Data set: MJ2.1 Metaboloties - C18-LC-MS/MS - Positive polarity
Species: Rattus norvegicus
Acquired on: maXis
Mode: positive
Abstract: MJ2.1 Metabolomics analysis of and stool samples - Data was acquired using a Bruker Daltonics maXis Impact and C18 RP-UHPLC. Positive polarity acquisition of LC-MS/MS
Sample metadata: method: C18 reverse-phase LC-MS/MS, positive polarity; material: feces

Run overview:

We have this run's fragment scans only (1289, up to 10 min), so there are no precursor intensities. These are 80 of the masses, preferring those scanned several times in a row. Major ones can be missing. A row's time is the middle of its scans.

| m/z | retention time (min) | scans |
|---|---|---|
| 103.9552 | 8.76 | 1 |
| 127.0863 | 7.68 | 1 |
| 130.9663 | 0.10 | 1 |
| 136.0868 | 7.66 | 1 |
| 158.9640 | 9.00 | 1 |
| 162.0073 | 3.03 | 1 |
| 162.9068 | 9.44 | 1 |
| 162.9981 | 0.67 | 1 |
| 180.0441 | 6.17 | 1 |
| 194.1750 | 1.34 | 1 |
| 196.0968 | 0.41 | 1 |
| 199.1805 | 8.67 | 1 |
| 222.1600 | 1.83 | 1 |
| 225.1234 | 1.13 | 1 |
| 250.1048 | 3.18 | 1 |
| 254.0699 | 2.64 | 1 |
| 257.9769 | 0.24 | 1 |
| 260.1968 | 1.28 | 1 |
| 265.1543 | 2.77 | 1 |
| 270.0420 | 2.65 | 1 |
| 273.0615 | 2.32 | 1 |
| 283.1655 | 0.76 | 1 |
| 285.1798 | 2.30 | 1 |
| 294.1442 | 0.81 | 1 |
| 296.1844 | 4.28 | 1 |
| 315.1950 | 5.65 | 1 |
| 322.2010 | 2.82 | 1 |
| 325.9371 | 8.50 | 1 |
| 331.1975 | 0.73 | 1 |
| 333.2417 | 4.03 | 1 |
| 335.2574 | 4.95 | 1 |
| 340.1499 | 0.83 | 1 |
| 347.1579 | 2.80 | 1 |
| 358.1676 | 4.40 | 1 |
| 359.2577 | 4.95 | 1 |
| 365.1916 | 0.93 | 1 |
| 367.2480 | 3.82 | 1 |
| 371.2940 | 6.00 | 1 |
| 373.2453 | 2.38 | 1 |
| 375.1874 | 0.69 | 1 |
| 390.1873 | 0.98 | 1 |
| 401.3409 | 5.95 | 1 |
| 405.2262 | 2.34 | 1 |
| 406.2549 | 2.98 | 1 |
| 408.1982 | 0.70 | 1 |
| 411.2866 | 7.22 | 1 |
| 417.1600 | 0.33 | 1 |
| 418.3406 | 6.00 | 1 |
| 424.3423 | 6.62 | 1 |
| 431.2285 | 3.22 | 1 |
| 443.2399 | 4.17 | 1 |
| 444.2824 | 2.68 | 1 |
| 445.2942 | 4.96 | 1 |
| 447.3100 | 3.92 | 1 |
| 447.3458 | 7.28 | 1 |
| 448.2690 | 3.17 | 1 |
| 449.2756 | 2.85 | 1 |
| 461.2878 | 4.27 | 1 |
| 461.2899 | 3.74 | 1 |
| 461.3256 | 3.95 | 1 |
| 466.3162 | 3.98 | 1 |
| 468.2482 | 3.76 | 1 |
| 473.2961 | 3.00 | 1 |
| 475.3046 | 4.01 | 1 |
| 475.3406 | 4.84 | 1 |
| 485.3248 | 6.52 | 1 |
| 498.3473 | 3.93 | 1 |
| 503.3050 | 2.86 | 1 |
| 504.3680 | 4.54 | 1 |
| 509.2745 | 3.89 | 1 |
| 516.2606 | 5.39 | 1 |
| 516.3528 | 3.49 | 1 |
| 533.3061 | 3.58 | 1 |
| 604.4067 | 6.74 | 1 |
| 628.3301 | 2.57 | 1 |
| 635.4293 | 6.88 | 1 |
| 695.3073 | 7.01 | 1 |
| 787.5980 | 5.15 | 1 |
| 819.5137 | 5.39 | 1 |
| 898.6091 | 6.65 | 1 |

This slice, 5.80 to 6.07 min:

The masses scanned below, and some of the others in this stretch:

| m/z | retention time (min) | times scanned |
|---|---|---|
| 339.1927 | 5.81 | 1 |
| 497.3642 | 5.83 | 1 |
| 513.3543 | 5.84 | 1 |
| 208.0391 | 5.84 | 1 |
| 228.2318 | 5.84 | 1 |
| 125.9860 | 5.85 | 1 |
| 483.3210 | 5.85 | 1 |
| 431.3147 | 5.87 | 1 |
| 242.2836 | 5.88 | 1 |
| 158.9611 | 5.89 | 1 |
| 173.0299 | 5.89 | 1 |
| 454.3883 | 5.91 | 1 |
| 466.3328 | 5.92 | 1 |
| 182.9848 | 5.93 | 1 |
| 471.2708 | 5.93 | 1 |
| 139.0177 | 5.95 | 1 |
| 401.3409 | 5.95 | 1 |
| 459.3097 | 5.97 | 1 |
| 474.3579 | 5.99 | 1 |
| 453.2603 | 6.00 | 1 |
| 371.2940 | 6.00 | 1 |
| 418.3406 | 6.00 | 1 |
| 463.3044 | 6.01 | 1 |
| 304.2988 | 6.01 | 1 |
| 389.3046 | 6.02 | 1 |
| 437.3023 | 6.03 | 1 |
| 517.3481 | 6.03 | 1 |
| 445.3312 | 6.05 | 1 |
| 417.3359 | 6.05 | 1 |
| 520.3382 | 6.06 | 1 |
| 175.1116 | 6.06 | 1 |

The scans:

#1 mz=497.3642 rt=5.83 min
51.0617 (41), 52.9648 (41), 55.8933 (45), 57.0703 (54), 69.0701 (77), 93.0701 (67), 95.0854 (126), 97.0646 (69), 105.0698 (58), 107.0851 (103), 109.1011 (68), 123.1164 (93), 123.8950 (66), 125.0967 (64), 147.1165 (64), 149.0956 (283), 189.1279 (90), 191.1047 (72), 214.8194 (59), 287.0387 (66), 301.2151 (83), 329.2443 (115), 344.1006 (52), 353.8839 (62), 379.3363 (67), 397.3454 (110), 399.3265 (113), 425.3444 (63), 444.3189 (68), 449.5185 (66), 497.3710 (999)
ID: Fragments with one fitting formula: 147.1165 C11H15+, 125.0967 C8H13O+, 123.1164 C9H15+, 109.1011 C8H13+, 107.0851 C8H11+, 105.0698 C8H9+, 95.0854 C7H11+, 93.0701 C7H9+, 69.0701 C5H9+, 57.0703 C4H9+. Formula: undetermined. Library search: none.

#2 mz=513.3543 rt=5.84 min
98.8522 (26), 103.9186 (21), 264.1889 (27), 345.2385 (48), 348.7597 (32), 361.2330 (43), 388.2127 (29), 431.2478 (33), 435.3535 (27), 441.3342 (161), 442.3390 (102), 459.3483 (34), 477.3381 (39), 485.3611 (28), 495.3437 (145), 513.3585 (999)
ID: Mass differences fit H2O to 495.3437, CO to 485.3611. Formula: undetermined. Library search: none.

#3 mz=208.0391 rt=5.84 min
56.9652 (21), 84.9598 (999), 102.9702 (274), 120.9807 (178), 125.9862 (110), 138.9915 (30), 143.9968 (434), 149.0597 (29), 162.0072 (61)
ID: Reads as calcium adduct ion (CaC7H10N3O2+). Estimated probability 0.80.

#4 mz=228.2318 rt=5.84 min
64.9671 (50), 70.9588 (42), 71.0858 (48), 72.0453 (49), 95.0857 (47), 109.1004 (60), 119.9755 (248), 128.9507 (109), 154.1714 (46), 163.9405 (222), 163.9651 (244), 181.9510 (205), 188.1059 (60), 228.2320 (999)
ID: Likely inorganic or metal-containing ion. A better scan would help confirm this. Estimated probability 0.78.

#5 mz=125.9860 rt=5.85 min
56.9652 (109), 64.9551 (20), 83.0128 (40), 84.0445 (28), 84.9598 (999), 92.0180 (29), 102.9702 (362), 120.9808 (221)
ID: Reads as calcium adduct ion (CaC3H4NO2+). Estimated probability 0.65.

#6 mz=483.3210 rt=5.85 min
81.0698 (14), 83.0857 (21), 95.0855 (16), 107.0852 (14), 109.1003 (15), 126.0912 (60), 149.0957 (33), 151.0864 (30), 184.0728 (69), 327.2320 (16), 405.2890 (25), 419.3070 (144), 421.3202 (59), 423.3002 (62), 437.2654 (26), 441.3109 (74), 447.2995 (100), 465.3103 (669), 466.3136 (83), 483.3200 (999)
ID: The ion is C29H43N2O4+. Estimated probability 0.96.
Peak assignments: 126.0912: C7H12NO+; 149.0957: C10H13O+; 151.0864: C8H11N2O+; 419.3070: C28H39N2O+; 421.3202: C28H41N2O+; 423.3002: C27H39N2O2+; 441.3109: C27H41N2O3+; 447.2995: C29H39N2O2+; 465.3103: C29H41N2O3+; 483.3200: C29H43N2O4+ precursor

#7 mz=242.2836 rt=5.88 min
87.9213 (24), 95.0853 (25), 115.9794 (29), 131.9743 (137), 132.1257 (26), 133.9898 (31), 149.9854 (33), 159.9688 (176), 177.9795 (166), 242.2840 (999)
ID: Best ion formula, uncertain: C16H36N+. A better scan would help confirm this.

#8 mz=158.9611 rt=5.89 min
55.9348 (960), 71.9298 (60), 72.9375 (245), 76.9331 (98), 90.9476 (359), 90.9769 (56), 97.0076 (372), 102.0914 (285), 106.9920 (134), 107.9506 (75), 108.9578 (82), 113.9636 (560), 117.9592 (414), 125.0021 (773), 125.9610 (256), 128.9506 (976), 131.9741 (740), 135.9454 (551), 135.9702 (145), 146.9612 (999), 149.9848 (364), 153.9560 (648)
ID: Likely inorganic or metal-containing ion. Estimated probability 0.80.

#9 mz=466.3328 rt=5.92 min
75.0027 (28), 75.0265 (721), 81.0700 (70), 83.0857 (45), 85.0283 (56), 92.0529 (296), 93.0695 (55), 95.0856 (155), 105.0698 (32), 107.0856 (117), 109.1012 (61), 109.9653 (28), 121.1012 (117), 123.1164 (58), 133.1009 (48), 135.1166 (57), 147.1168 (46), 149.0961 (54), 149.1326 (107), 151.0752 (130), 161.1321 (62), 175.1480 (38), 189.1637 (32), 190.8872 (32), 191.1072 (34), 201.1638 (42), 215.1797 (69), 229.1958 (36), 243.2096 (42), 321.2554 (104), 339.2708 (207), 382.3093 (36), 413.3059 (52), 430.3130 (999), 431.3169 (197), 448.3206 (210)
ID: Tentatively CSCCNC(=O)CCC(C)C1CCC2C3CCC4CC(O)CCC4(C)C3CC(O)C12C or a related isomer (C27H47NO3S, [M+H]+). Estimated probability 0.52. Class: Steroids and steroid derivatives.
Peak assignments: 75.0265: C3H7S+; 81.0700: C6H9+; 83.0857: C6H11+; 85.0283: C4H5O2+; 92.0529: C3H10NS+; 93.0695: C7H9+; 95.0856: C7H11+; 107.0856: C8H11+; 109.1012: C8H13+; 121.1012: C9H13+; 123.1164: C9H15+; 133.1009: C10H13+; 135.1166: C10H15+; 147.1168: C11H15+; 149.0961: C10H13O+; 149.1326: C11H17+; 151.0752: C9H11O2+; 161.1321: C12H17+; 201.1638: C15H21+; 215.1797: C16H23+; 243.2096: C18H27+; 339.2708: C21H39OS+; 430.3130: C27H44NOS+
Ranked candidates for C27H47NO3S [M+H]+: CSCCNC(=O)CCC(C)C1CCC2C3CCC4CC(O)CCC4(C)C3CC(O)C12C, p=0.25; CSCCNC(=O)CCC(C)C1CCC2C3C(O)CC4CC(O)CCC4(C)C3CCC12C, p=0.19; something else, p=0.56

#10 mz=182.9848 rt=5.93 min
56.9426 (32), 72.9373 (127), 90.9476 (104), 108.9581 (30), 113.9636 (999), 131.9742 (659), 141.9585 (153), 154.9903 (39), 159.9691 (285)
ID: Likely inorganic or metal-containing ion. Estimated probability 0.80.

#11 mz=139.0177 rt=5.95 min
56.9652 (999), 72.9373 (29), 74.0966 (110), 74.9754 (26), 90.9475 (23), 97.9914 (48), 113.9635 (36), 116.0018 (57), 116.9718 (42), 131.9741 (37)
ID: Likely inorganic or metal-containing ion. Estimated probability 0.80.

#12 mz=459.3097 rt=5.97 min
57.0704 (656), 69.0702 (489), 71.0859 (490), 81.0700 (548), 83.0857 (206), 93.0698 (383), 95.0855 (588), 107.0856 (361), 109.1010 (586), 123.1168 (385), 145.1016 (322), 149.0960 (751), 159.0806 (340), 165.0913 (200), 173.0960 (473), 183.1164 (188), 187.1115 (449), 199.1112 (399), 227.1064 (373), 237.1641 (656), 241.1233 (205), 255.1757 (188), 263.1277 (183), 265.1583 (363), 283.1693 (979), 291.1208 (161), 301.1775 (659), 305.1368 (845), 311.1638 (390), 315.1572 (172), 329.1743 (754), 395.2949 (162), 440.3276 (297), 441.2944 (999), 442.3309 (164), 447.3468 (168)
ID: Best ion formula, uncertain: C28H43O5+. Estimated probability 0.50.
Peak assignments: 57.0704: C4H9+; 69.0702: C5H9+; 71.0859: C5H11+; 81.0700: C6H9+; 83.0857: C6H11+; 93.0698: C7H9+; 95.0855: C7H11+; 107.0856: C8H11+; 109.1010: C8H13+; 123.1168: C9H15+; 145.1016: C11H13+; 149.0960: C10H13O+; 159.0806: C11H11O+; 165.0913: C10H13O2+; 173.0960: C12H13O+; 183.1164: C14H15+; 187.1115: C13H15O+; 199.1112: C14H15O+; 227.1064: C15H15O2+; 237.1641: C18H21+; 241.1233: C16H17O2+; 263.1277: C15H19O4+; 283.1693: C19H23O2+; 305.1368: C17H21O5+; 329.1743: C20H25O4+; 395.2949: C27H39O2+

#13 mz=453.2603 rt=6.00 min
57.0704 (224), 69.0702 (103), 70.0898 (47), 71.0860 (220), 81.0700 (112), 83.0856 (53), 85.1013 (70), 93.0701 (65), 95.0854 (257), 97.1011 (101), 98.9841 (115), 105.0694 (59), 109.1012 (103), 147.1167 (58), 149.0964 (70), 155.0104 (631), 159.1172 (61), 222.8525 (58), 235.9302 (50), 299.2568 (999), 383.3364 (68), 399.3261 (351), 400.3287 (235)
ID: Best ion formula, uncertain: C21H42O8P+. Estimated probability 0.70. Class: Glycerophospholipids.
Peak assignments: 57.0704: C4H9+; 69.0702: C5H9+; 71.0860: C5H11+; 81.0700: C6H9+; 83.0856: C6H11+; 85.1013: C6H13+; 93.0701: C7H9+; 95.0854: C7H11+; 97.1011: C7H13+; 98.9841: H4O4P+; 105.0694: C8H9+; 109.1012: C8H13+; 147.1167: C11H15+; 149.0964: C10H13O+; 155.0104: C3H8O5P+; 159.1172: C12H15+; 299.2568: C18H35O3+

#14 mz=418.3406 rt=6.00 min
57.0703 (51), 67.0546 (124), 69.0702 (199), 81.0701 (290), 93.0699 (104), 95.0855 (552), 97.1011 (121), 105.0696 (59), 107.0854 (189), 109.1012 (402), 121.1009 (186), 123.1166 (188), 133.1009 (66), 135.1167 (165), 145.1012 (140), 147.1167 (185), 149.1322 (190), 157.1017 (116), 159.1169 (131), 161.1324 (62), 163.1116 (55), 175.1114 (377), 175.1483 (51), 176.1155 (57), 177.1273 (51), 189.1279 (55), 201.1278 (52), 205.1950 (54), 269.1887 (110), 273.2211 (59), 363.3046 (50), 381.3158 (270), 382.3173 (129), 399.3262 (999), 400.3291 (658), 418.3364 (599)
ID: Mass differences fit H2O to 400.3291. Fragments with one fitting formula: 161.1324 C12H17+, 159.1169 C12H15+, 157.1017 C12H13+, 149.1322 C11H17+, 147.1167 C11H15+, 145.1012 C11H13+, 135.1167 C10H15+, 133.1009 C10H13+, 123.1166 C9H15+, 121.1009 C9H13+, 109.1012 C8H13+, 107.0854 C8H11+, 105.0696 C8H9+, 97.1011 C7H13+, 95.0855 C7H11+, 93.0699 C7H9+, 81.0701 C6H9+, 69.0702 C5H9+, 67.0546 C5H7+, 57.0703 C4H9+. Formula: undetermined. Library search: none.

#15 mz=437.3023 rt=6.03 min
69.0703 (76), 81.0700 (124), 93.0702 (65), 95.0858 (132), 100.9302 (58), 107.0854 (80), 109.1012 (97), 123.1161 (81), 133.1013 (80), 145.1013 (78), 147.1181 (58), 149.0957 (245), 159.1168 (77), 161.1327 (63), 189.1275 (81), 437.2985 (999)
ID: Fragments with one fitting formula: 161.1327 C12H17+, 159.1168 C12H15+, 145.1013 C11H13+, 133.1013 C10H13+, 123.1161 C9H15+, 109.1012 C8H13+, 107.0854 C8H11+, 95.0858 C7H11+, 93.0702 C7H9+, 81.0700 C6H9+, 69.0703 C5H9+. Candidate ion formulas, none certain: C29H41O3+ 0.30; C24H41N2O5+ 0.22. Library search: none.

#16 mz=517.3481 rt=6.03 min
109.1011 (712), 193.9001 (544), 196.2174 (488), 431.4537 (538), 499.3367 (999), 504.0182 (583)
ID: Best ion formula, uncertain: C29H50NaO6+. A better scan would help confirm this.

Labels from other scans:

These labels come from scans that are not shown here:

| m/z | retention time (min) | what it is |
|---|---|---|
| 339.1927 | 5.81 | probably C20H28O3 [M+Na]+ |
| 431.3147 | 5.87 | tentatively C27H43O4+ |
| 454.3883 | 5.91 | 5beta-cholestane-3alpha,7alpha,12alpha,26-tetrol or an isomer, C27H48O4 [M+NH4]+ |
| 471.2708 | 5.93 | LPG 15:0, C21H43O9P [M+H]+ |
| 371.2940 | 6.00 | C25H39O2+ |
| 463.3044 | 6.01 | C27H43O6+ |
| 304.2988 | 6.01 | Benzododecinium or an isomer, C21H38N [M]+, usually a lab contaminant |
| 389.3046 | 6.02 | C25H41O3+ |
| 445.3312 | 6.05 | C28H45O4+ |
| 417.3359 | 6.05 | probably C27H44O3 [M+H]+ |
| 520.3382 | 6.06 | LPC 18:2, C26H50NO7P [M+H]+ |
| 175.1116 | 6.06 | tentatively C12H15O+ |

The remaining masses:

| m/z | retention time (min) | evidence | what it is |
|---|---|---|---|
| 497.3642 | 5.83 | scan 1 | not assigned |
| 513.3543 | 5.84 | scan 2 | not assigned |
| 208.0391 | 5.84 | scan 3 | probably a calcium adduct ion |
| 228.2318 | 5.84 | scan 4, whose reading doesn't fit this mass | not assigned |
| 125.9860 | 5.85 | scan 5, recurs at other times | probably a calcium adduct ion (perhaps background, or a peak's tail) |
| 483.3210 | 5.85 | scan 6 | C29H43N2O4+ |
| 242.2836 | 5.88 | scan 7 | tentatively C16H36N+ |
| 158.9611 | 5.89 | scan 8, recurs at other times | probably an inorganic or metal-containing ion (perhaps background, or a peak's tail) |
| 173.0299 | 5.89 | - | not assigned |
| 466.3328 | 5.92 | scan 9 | tentatively CSCCNC(=O)CCC(C)C1CCC2C3CCC4CC(O)CCC4(C)C3CC(O)C12C or an isomer, C27H47NO3S [M+H]+ |
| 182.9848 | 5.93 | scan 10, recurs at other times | probably an inorganic or metal-containing ion (perhaps background, or a peak's tail) |
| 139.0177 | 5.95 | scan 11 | probably an inorganic or metal-containing ion |
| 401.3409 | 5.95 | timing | probably [M+H-2H2O]+ of the molecule that gives 454.3883 (C27H48O4) |
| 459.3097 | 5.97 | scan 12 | tentatively C28H43O5+ |
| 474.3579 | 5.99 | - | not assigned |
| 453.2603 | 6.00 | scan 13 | tentatively C21H42O8P+ |
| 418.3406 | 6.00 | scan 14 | not assigned |
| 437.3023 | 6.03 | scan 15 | not assigned |
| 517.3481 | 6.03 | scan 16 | tentatively C29H50NaO6+ |

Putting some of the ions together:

- At 5.91 min, 2 masses probably come from one molecule, 5beta-cholestane-3alpha,7alpha,12alpha,26-tetrol or an isomer (C27H48O4): 454.3883 [M+NH4]+ and 401.3409 [M+H-2H2O]+.